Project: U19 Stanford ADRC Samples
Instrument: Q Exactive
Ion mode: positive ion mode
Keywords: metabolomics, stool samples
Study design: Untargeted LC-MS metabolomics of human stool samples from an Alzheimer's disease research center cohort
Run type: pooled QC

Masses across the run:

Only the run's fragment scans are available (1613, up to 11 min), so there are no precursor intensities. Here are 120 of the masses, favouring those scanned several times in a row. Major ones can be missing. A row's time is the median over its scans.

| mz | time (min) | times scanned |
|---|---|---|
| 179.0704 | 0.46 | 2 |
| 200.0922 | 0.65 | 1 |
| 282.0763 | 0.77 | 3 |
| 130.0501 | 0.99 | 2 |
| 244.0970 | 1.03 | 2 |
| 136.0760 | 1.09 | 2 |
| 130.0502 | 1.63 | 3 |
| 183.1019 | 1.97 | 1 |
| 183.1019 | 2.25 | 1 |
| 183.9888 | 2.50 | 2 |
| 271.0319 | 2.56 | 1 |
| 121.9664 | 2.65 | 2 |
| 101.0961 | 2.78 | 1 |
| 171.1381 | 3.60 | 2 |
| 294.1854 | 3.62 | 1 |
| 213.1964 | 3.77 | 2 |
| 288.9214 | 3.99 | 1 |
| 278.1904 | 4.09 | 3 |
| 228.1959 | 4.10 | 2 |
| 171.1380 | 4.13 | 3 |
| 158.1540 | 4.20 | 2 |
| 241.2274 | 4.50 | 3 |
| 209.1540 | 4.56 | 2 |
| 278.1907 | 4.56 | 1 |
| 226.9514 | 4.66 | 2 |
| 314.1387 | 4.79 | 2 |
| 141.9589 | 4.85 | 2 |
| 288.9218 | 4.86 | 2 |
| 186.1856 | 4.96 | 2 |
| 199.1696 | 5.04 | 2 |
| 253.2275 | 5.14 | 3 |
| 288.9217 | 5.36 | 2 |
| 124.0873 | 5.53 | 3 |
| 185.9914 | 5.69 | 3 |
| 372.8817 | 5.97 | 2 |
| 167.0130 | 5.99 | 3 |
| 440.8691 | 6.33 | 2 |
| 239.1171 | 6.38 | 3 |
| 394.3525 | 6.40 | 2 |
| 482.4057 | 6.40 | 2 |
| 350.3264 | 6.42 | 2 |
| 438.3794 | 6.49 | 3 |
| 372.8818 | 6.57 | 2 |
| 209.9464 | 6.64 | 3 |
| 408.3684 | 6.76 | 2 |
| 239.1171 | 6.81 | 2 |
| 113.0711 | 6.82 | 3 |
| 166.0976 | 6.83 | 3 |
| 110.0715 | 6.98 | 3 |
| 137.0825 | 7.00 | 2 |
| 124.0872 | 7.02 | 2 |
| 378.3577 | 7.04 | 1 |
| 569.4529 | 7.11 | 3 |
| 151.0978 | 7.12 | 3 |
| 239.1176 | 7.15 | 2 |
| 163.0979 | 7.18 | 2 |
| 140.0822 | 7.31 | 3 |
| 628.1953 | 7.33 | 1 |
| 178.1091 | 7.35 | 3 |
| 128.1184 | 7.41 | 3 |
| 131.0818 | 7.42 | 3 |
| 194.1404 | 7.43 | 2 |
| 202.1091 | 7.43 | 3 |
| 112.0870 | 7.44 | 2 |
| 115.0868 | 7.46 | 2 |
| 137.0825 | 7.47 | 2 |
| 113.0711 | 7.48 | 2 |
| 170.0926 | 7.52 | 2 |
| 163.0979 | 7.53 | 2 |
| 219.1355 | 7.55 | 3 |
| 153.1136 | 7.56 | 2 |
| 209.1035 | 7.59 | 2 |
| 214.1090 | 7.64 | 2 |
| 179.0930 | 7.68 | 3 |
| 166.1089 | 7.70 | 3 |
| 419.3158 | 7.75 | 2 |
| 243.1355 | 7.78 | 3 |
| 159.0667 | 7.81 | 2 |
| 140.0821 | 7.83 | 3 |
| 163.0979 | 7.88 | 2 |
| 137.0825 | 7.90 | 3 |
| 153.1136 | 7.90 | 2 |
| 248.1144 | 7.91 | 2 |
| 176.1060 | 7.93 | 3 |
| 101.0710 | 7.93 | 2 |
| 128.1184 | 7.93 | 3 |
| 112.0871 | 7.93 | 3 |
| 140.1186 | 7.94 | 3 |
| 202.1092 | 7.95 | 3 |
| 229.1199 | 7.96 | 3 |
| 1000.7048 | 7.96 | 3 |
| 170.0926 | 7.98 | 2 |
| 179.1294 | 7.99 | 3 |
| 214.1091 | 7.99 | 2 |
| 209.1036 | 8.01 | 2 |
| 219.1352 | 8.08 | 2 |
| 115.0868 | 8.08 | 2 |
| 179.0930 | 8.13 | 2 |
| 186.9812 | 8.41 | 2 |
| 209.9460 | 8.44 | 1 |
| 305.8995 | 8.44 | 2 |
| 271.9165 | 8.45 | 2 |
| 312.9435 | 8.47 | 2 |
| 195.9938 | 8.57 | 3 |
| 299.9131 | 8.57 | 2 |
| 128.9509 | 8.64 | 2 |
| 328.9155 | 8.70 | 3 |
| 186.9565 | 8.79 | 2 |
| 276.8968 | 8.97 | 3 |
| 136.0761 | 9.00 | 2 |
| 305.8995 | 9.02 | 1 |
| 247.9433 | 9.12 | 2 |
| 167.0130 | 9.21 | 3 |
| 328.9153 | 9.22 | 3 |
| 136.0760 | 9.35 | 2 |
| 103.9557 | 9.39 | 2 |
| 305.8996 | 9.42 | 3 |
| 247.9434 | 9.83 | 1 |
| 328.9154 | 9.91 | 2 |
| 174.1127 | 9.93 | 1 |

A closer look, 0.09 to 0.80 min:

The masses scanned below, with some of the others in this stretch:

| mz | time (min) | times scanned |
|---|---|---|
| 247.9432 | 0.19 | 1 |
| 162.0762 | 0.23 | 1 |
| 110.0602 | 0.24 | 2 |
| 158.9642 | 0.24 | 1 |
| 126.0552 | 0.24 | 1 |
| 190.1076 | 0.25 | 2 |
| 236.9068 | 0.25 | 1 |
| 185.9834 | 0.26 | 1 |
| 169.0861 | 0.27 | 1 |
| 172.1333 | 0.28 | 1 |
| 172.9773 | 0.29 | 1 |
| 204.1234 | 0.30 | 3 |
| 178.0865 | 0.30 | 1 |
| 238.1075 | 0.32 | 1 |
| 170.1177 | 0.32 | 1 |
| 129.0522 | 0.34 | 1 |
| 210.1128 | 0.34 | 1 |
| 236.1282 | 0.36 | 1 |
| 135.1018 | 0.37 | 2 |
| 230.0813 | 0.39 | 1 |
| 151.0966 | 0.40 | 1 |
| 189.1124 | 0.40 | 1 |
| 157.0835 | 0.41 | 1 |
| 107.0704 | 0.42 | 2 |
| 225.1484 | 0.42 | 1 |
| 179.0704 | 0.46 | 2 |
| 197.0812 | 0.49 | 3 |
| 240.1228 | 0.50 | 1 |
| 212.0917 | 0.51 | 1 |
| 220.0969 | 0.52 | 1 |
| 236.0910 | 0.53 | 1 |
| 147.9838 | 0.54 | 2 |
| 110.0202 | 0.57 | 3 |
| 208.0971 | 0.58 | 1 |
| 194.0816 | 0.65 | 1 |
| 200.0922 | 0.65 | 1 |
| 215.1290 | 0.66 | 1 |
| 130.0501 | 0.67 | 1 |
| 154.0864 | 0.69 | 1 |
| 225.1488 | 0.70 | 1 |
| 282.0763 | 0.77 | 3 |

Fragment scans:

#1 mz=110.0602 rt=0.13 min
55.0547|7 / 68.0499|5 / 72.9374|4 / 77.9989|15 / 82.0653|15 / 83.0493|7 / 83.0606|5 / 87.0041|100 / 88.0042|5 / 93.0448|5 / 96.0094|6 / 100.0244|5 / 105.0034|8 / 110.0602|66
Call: Ion formula C6H8NO+; adduct and structure open. A better scan would help confirm this. Some main peaks are unassigned, so the spectrum may be mixed.

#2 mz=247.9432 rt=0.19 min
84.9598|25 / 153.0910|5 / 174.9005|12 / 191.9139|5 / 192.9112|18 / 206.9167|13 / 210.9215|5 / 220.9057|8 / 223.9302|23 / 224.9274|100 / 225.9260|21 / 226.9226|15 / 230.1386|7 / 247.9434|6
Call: Likely inorganic or metal-containing ion.

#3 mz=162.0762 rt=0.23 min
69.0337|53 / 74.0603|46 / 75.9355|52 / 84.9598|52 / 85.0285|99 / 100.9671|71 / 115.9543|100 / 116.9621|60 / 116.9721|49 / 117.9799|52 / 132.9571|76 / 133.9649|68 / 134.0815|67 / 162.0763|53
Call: Ion formula C6H12NO4+; adduct and structure open. A better scan would help confirm this. Some main peaks are unassigned, so the spectrum may be mixed.

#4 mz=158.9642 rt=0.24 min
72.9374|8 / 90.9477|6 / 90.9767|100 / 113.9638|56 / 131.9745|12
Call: Likely salt cluster ion.

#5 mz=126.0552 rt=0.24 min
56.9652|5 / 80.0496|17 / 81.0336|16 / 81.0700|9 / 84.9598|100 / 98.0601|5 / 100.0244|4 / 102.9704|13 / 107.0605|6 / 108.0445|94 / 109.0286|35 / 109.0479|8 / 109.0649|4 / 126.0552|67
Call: Ion C6H8NO2+, likely [M+H]+ of C6H7NO2; structure open.
Peaks:
- 126.0552 C6H8NO2+ (precursor)
- 109.0286 C6H5O2+ (NH3 lost)
- 108.0445 C6H6NO+ (H2O lost)
- 98.0601 C5H8NO+ (CO lost)
- 81.0336 C5H5O+ (CH3NO lost)
- 80.0496 C5H6N+ (CH2O2 lost)
Ranked candidates for C6H7NO2 [M+H]+:
- 4-aminobenzene-1,3-diol, Nc1ccc(O)cc1O: 7%
- 4-Aminocatechol, Nc1ccc(O)c(O)c1: 7%
- 3-aminobenzene-1,2-diol, Nc1cccc(O)c1O: 7%
- 2-aminobenzene-1,3-diol, Nc1c(O)cccc1O: 5%
- aminohydroquinone, Nc1cc(O)ccc1O: 4%
- other: 70%

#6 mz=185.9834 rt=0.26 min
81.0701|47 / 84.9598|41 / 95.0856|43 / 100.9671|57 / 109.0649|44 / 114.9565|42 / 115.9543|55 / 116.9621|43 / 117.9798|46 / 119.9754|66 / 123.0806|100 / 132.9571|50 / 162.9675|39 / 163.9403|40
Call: Likely inorganic or metal-containing ion.

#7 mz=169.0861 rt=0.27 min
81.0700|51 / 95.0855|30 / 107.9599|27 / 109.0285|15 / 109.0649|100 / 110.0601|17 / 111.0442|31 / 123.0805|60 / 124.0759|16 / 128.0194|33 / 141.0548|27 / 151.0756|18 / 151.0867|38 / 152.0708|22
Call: Ion C9H13O3+, likely [M+H]+ of C9H12O3; structure open.
Peaks:
- 151.0756 C9H11O2+ (H2O lost)
- 141.0548 C7H9O3+ (C2H4 lost)
- 123.0805 C8H11O+ (CH2O2 lost)
- 111.0442 C6H7O2+ (C3H6O lost)
- 109.0649 C7H9O+ (C2H4O2 lost)
- 109.0285 C6H5O2+ (C3H8O lost)
- 95.0855 C7H11+ (C2H2O3 lost)
- 81.0700 C6H9+ (C3H4O3 lost)

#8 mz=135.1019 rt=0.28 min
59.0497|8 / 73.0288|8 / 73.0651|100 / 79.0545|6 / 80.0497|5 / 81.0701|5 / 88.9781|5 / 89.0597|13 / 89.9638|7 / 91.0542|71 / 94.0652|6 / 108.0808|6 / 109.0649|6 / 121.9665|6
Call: Ion C6H15O3+, likely [M+H]+ of C6H14O3; structure open.
Peaks:
- 89.0597 C4H9O2+ (C2H6O lost)
- 81.0701 C6H9+ (3 H2O lost)
- 73.0651 C4H9O+ (C2H6O2 lost)
- 73.0288 C3H5O2+
- 59.0497 C3H7O+ (C3H8O2 lost)
Ranked candidates for C6H14O3 [M+H]+:
- 2-(2-Ethoxyethoxy)ethanol, CCOCCOCCO: 62%
- other: 38%

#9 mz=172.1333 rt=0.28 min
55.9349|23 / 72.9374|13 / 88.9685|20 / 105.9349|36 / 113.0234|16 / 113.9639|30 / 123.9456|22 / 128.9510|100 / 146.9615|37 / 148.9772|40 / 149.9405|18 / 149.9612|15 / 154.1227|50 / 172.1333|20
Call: Ion formula C9H18NO2+; adduct and structure open. Some main peaks are unassigned, so the spectrum may be mixed.

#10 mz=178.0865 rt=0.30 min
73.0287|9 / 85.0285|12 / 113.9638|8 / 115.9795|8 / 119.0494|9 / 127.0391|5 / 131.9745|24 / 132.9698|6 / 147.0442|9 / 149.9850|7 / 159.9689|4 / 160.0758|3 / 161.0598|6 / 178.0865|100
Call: Mass differences fit NH3 to 161.0598, H2O to 160.0758, CH5N to 147.0442. Fragments with one fitting formula: 85.0285 C4H5O2+, 73.0287 C3H5O2+. No confident formula. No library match.

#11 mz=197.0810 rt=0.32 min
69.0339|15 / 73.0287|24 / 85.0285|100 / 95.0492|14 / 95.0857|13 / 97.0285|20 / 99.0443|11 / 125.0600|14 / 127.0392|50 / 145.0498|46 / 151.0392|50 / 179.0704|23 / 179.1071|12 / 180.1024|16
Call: C10H13O4+ fits the precursor's mass; [M+H]+ of C10H12O4. Structure not assigned.
Peaks:
- 179.0704 C10H11O3+ (H2O lost)
- 151.0392 C8H7O3+ (C2H6O lost)
- 145.0498 C6H9O4+ (C4H4 lost)
- 127.0392 C6H7O3+ (C4H6O lost)
- 125.0600 C7H9O2+ (C3H4O2 lost)
- 99.0443 C5H7O2+ (C5H6O2 lost)
- 97.0285 C5H5O2+ (C5H8O2 lost)
- 95.0857 C7H11+ (C3H2O4 lost)
- 95.0492 C6H7O+ (C4H6O3 lost)
- 85.0285 C4H5O2+ (C6H8O2 lost)
- 73.0287 C3H5O2+ (C7H8O2 lost)
- 69.0339 C4H5O+ (C6H8O3 lost)

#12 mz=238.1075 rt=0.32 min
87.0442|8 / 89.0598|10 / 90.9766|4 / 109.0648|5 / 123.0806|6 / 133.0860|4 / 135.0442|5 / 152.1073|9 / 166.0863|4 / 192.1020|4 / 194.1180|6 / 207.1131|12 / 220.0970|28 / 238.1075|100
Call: Ion formula C12H16NO4+; adduct and structure open.
Peaks:
- 238.1075 C12H16NO4+ (precursor)
- 220.0970 C12H14NO3+ (H2O lost)
- 194.1180 C11H16NO2+ (CO2 lost)
- 192.1020 C11H14NO2+ (CH2O2 lost)
- 166.0863 C9H12NO2+ (C3H4O2 lost)
- 152.1073 C9H14NO+ (C3H2O3 lost)
- 135.0442 C8H7O2+ (C4H9NO2 lost)
- 133.0860 C6H13O3+ (C6H3NO lost)
- 123.0806 C8H11O+ (C4H5NO3 lost)
- 109.0648 C7H9O+ (C5H7NO3 lost)
- 89.0598 C4H9O2+ (C8H7NO2 lost)
- 87.0442 C4H7O2+ (C8H9NO2 lost)

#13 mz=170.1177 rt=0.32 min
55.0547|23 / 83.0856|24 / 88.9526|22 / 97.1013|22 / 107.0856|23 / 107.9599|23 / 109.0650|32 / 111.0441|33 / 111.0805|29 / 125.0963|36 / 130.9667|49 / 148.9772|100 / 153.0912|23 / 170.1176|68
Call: Tentative composition C9H16NO2+.
Peaks:
- 170.1176 C9H16NO2+ (precursor)
- 153.0912 C9H13O2+ (NH3 lost)
- 125.0963 C8H13O+ (CH3NO lost)
- 111.0805 C7H11O+ (C2H5NO lost)
- 111.0441 C6H7O2+ (C3H9N lost)
- 109.0650 C7H9O+ (C2H7NO lost)
- 107.0856 C8H11+ (CH5NO2 lost)
- 97.1013 C7H13+ (C2H3NO2 lost)
- 83.0856 C6H11+ (C3H5NO2 lost)
- 55.0547 C4H7+ (C5H9NO2 lost)

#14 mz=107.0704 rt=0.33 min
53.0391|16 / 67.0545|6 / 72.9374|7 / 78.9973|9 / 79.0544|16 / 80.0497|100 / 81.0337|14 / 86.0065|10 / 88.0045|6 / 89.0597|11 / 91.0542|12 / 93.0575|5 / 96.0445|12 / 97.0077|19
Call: Ion C4H11O3+, likely [M+H]+ of C4H10O3; structure open. Some main peaks are unassigned, so the spectrum may be mixed.

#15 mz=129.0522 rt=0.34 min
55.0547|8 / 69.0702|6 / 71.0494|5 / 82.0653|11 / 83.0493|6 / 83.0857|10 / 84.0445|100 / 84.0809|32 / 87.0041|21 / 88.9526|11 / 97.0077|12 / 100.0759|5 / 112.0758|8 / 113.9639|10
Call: Mass differences fit C3H6 to 87.0041. Fragments with one fitting formula: 84.0445 C4H6NO+. No confident formula. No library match.

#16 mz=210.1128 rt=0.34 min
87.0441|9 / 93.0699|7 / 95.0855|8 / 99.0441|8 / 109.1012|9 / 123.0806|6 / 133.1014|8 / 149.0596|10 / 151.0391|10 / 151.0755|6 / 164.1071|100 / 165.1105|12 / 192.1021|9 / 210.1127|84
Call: Ion C11H16NO3+, likely [M+H]+ of C11H15NO3; structure open.
Peaks:
- 210.1127 C11H16NO3+ (precursor)
- 192.1021 C11H14NO2+ (H2O lost)
- 164.1071 C10H14NO+ (CH2O2 lost)
- 151.0755 C9H11O2+ (C2H5NO lost)
- 151.0391 C8H7O3+ (C3H9N lost)
- 149.0596 C9H9O2+ (C2H7NO lost)
- 133.1014 C10H13+ (CH3NO3 lost)
- 123.0806 C8H11O+ (C3H5NO2 lost)
- 109.1012 C8H13+ (C3H3NO3 lost)
- 99.0441 C5H7O2+ (C6H9NO lost)
- 95.0855 C7H11+ (C4H5NO3 lost)
- 93.0699 C7H9+ (C4H7NO3 lost)
- 87.0441 C4H7O2+ (C7H9NO lost)

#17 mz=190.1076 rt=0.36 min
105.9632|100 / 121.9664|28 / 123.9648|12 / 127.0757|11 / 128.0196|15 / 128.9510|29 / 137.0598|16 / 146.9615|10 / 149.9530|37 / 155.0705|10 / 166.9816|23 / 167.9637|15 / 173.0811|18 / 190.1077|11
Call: Tentative composition C8H16NO4+. Some main peaks are unassigned, so the spectrum may be mixed.

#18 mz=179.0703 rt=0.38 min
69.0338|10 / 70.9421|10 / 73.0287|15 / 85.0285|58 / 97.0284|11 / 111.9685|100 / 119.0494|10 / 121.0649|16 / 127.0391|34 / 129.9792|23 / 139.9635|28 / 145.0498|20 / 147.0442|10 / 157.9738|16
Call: Mass differences fit CH4O to 147.0442. Fragments with one fitting formula: 127.0391 C6H7O3+, 121.0649 C8H9O+, 97.0284 C5H5O2+, 85.0285 C4H5O2+, 73.0287 C3H5O2+, 69.0338 C4H5O+. No confident formula. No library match.

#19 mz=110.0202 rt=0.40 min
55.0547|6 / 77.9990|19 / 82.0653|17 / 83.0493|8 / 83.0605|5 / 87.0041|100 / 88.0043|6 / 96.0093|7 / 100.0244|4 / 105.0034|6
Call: Likely inorganic or metal-containing ion. A better scan would help confirm this.

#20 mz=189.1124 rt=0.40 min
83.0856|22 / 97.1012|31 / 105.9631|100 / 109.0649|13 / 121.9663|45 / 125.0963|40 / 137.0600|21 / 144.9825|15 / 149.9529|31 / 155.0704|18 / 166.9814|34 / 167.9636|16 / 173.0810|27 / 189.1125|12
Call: Ion C9H17O4+, likely [M+H]+ of C9H16O4; structure open. Some main peaks are unassigned, so the spectrum may be mixed.

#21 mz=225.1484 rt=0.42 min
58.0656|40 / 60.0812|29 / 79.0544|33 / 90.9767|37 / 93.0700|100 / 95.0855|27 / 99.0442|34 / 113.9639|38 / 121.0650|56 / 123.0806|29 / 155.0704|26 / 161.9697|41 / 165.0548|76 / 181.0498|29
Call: Ion C13H21O3+, likely [M+H]+ of C13H20O3; structure open.
Peaks:
- 155.0704 C8H11O3+ (C5H10 lost)
- 123.0806 C8H11O+ (C5H10O2 lost)
- 121.0650 C8H9O+ (C5H12O2 lost)
- 99.0442 C5H7O2+ (C8H14O lost)
- 95.0855 C7H11+ (C6H10O3 lost)
- 93.0700 C7H9+ (C6H12O3 lost)
- 79.0544 C6H7+ (C7H14O3 lost)

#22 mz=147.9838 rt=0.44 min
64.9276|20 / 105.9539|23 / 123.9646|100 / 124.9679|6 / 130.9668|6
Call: Likely inorganic or metal-containing ion.

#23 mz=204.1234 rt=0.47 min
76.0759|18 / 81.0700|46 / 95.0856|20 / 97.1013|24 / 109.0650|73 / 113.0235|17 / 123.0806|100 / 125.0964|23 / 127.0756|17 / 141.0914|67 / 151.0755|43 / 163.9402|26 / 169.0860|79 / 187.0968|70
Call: Ion formula C9H18NO4+; adduct and structure open.
Peaks:
- 187.0968 C9H15O4+ (NH3 lost)
- 169.0860 C9H13O3+ (H2O + NH3 lost)
- 151.0755 C9H11O2+ (2 H2O + NH3 lost)
- 141.0914 C8H13O2+ (CH5NO2 lost)
- 127.0756 C7H11O2+ (C2H7NO2 lost)
- 125.0964 C8H13O+ (CH5NO3 lost)
- 123.0806 C8H11O+
- 109.0650 C7H9O+
- 97.1013 C7H13+ (C2H5NO4 lost)
- 95.0856 C7H11+ (C2H7NO4 lost)
- 81.0700 C6H9+ (C3H9NO4 lost)

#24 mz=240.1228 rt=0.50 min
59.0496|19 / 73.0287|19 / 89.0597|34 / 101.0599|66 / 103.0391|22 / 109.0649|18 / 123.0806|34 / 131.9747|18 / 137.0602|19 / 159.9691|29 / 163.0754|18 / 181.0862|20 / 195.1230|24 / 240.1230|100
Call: Tentative composition C12H18NO4+.
Peaks:
- 240.1230 C12H18NO4+ (precursor)
- 181.0862 C10H13O3+ (C2H5NO lost)
- 163.0754 C10H11O2+ (C2H7NO2 lost)
- 137.0602 C8H9O2+ (C4H9NO2 lost)
- 123.0806 C8H11O+ (C4H7NO3 lost)
- 109.0649 C7H9O+ (C5H9NO3 lost)
- 103.0391 C4H7O3+ (C8H11NO lost)
- 101.0599 C5H9O2+ (C7H9NO2 lost)
- 89.0597 C4H9O2+ (C8H9NO2 lost)
- 73.0287 C3H5O2+ (C9H13NO2 lost)
- 59.0496 C3H7O+ (C9H11NO3 lost)

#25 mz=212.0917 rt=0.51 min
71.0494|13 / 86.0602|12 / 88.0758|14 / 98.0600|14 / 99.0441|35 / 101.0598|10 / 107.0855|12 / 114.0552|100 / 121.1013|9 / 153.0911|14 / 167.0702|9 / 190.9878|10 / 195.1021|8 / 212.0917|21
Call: Ion formula C10H14NO4+; adduct and structure open.
Peaks:
- 212.0917 C10H14NO4+ (precursor)
- 167.0702 C9H11O3+ (CH3NO lost)
- 153.0911 C9H13O2+ (CHNO2 lost)
- 121.1013 C9H13+ (CHNO4 lost)
- 114.0552 C5H8NO2+ (C5H6O2 lost)
- 107.0855 C8H11+ (C2H3NO4 lost)
- 101.0598 C5H9O2+ (C5H5NO2 lost)
- 99.0441 C5H7O2+ (C5H7NO2 lost)
- 98.0600 C5H8NO+ (C5H6O3 lost)
- 88.0758 C4H10NO+ (C6H4O3 lost)
- 86.0602 C4H8NO+ (C6H6O3 lost)
- 71.0494 C4H7O+ (C6H7NO3 lost)

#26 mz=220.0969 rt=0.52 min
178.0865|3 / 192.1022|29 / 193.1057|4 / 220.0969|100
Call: Tentative composition C12H14NO3+.
Peaks:
- 220.0969 C12H14NO3+ (precursor)
- 192.1022 C11H14NO2+ (CO lost)
- 178.0865 C10H12NO2+ (C2H2O lost)

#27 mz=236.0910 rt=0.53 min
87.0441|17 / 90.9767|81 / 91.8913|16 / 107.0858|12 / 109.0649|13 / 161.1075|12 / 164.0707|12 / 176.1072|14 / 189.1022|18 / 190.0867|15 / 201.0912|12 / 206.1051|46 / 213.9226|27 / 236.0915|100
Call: Tentative composition C12H14NO4+. A better scan would help confirm this.

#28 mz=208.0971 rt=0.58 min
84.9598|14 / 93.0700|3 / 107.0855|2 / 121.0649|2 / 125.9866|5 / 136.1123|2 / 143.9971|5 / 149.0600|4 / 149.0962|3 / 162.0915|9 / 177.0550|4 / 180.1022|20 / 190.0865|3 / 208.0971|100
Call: Ion formula C11H14NO3+; adduct and structure open.
Peaks:
- 208.0971 C11H14NO3+ (precursor)
- 190.0865 C11H12NO2+ (H2O lost)
- 180.1022 C10H14NO2+ (CO lost)
- 177.0550 C10H9O3+ (CH5N lost)
- 162.0915 C10H12NO+ (CH2O2 lost)
- 149.0962 C10H13O+ (CHNO2 lost)
- 149.0600 C9H9O2+ (C2H5NO lost)
- 136.1123 C9H14N+ (C2O3 lost)
- 121.0649 C8H9O+ (C3H5NO2 lost)
- 107.0855 C8H11+ (C3H3NO3 lost)
- 93.0700 C7H9+ (C4H5NO3 lost)

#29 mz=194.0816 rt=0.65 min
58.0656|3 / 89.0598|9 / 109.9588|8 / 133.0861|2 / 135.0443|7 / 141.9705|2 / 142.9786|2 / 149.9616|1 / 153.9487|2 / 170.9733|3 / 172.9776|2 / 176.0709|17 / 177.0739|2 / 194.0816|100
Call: Tentative composition C10H12NO3+.
Peaks:
- 194.0816 C10H12NO3+ (precursor)
- 176.0709 C10H10NO2+ (H2O lost)
- 135.0443 C8H7O2+ (C2H5NO lost)
- 89.0598 C4H9O2+ (C6H3NO lost)
- 58.0656 C3H8N+ (C7H4O3 lost)

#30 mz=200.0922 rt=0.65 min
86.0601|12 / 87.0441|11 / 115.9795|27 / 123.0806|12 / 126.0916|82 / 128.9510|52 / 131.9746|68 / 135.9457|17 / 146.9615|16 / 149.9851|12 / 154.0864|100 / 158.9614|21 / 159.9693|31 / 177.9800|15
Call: Tentative composition C9H14NO4+. A better scan would help confirm this. Some main peaks are unassigned, so the spectrum may be mixed.

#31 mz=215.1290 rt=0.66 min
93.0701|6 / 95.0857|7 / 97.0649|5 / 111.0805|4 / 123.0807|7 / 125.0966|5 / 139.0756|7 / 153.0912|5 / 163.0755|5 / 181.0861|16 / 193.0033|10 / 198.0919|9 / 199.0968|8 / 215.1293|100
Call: Fragments with one fitting formula: 153.0912 C9H13O2+, 139.0756 C8H11O2+, 125.0966 C8H13O+, 123.0807 C8H11O+, 111.0805 C7H11O+, 97.0649 C6H9O+, 95.0857 C7H11+, 93.0701 C7H9+. No confident formula. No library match.

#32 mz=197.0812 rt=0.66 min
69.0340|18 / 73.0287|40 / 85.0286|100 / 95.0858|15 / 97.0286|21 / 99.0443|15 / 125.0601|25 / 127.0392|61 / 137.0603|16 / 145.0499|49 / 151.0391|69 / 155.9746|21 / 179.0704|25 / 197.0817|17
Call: C10H13O4+ fits the precursor's mass; [M+H]+ of C10H12O4. Structure not assigned.
Peaks:
- 197.0817 C10H13O4+ (precursor)
- 179.0704 C10H11O3+ (H2O lost)
- 151.0391 C8H7O3+ (C2H6O lost)
- 145.0499 C6H9O4+ (C4H4 lost)
- 137.0603 C8H9O2+ (C2H4O2 lost)
- 127.0392 C6H7O3+ (C4H6O lost)
- 125.0601 C7H9O2+ (C3H4O2 lost)
- 99.0443 C5H7O2+ (C5H6O2 lost)
- 97.0286 C5H5O2+ (C5H8O2 lost)
- 95.0858 C7H11+ (C3H2O4 lost)
- 85.0286 C4H5O2+ (C6H8O2 lost)
- 73.0287 C3H5O2+ (C7H8O2 lost)
- 69.0340 C4H5O+ (C6H8O3 lost)

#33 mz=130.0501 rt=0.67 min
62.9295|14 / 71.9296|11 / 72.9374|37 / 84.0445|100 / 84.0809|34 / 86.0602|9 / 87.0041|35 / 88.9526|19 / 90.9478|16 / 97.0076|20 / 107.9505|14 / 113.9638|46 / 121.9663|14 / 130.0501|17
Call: Ion C5H8NO3+, likely [M+H]+ of C5H7NO3; structure open. Some main peaks are unassigned, so the spectrum may be mixed.

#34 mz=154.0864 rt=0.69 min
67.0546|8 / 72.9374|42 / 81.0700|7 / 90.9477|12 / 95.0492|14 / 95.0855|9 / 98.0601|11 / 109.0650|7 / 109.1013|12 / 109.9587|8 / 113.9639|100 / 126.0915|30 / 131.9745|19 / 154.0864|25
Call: Ion formula C8H12NO2+; adduct and structure open. A better scan would help confirm this. Some main peaks are unassigned, so the spectrum may be mixed.

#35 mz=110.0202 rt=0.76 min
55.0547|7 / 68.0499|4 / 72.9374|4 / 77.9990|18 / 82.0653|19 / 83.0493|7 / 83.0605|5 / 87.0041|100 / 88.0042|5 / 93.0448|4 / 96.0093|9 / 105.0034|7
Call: Likely inorganic or metal-containing ion. A better scan would help confirm this.

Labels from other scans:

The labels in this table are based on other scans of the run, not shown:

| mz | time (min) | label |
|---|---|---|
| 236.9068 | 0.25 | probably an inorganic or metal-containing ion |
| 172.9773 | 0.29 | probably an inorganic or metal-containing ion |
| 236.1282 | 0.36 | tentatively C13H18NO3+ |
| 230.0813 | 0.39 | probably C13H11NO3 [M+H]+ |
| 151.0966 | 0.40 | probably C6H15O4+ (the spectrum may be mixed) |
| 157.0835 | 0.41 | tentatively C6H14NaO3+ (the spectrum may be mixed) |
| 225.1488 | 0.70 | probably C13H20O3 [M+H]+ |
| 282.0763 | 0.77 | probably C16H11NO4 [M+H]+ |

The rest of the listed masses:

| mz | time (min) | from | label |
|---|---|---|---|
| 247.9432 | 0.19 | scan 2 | probably an inorganic or metal-containing ion |
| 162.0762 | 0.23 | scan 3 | probably C6H12NO4+ (the spectrum may be mixed) |
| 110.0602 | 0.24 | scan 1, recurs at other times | probably C6H8NO+ (the spectrum may be mixed) (perhaps background, or a peak's tail) |
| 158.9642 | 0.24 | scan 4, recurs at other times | probably a salt cluster ion (perhaps background, or a peak's tail) |
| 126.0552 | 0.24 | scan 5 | probably C6H7NO2 [M+H]+ |
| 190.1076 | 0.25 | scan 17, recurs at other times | tentatively C8H16NO4+ (the spectrum may be mixed) (perhaps background, or a peak's tail) |
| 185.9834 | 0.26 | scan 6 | probably an inorganic or metal-containing ion |
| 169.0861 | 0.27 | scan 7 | probably C9H12O3 [M+H]+ |
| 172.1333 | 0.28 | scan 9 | probably C9H18NO2+ (the spectrum may be mixed) |
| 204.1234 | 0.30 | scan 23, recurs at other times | C9H18NO4+ (perhaps background, or a peak's tail) |
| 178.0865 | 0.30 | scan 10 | unknown |
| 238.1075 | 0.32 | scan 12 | C12H16NO4+ |
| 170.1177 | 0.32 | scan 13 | tentatively C9H16NO2+ |
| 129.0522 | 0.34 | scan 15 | unknown |
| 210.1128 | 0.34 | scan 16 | probably C11H15NO3 [M+H]+ |
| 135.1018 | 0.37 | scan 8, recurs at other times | probably C6H14O3 [M+H]+ (perhaps background, or a peak's tail) |
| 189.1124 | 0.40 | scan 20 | probably C9H16O4 [M+H]+ (the spectrum may be mixed) |
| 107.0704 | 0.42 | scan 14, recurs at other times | probably C4H10O3 [M+H]+ (the spectrum may be mixed) (perhaps background, or a peak's tail) |
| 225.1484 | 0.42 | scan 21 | probably C13H20O3 [M+H]+ |
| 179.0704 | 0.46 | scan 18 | unknown |
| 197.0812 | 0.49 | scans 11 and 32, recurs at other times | probably C10H12O4 [M+H]+ (perhaps background, or a peak's tail) |
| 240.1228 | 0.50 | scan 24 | tentatively C12H18NO4+ |
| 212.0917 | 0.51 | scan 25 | C10H14NO4+ |
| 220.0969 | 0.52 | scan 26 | tentatively C12H14NO3+ |
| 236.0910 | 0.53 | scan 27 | tentatively C12H14NO4+ |
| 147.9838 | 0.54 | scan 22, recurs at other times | probably an inorganic or metal-containing ion (perhaps background, or a peak's tail) |
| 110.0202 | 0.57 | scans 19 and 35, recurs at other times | probably an inorganic or metal-containing ion (perhaps background, or a peak's tail) |
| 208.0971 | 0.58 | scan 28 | C11H14NO3+ |
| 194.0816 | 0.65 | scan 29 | tentatively C10H12NO3+ |
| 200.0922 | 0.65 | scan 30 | tentatively C9H14NO4+ (the spectrum may be mixed) |
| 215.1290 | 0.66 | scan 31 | unknown |
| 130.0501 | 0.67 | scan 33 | probably C5H7NO3 [M+H]+ (the spectrum may be mixed) |
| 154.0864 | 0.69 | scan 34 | probably C8H12NO2+ (the spectrum may be mixed) |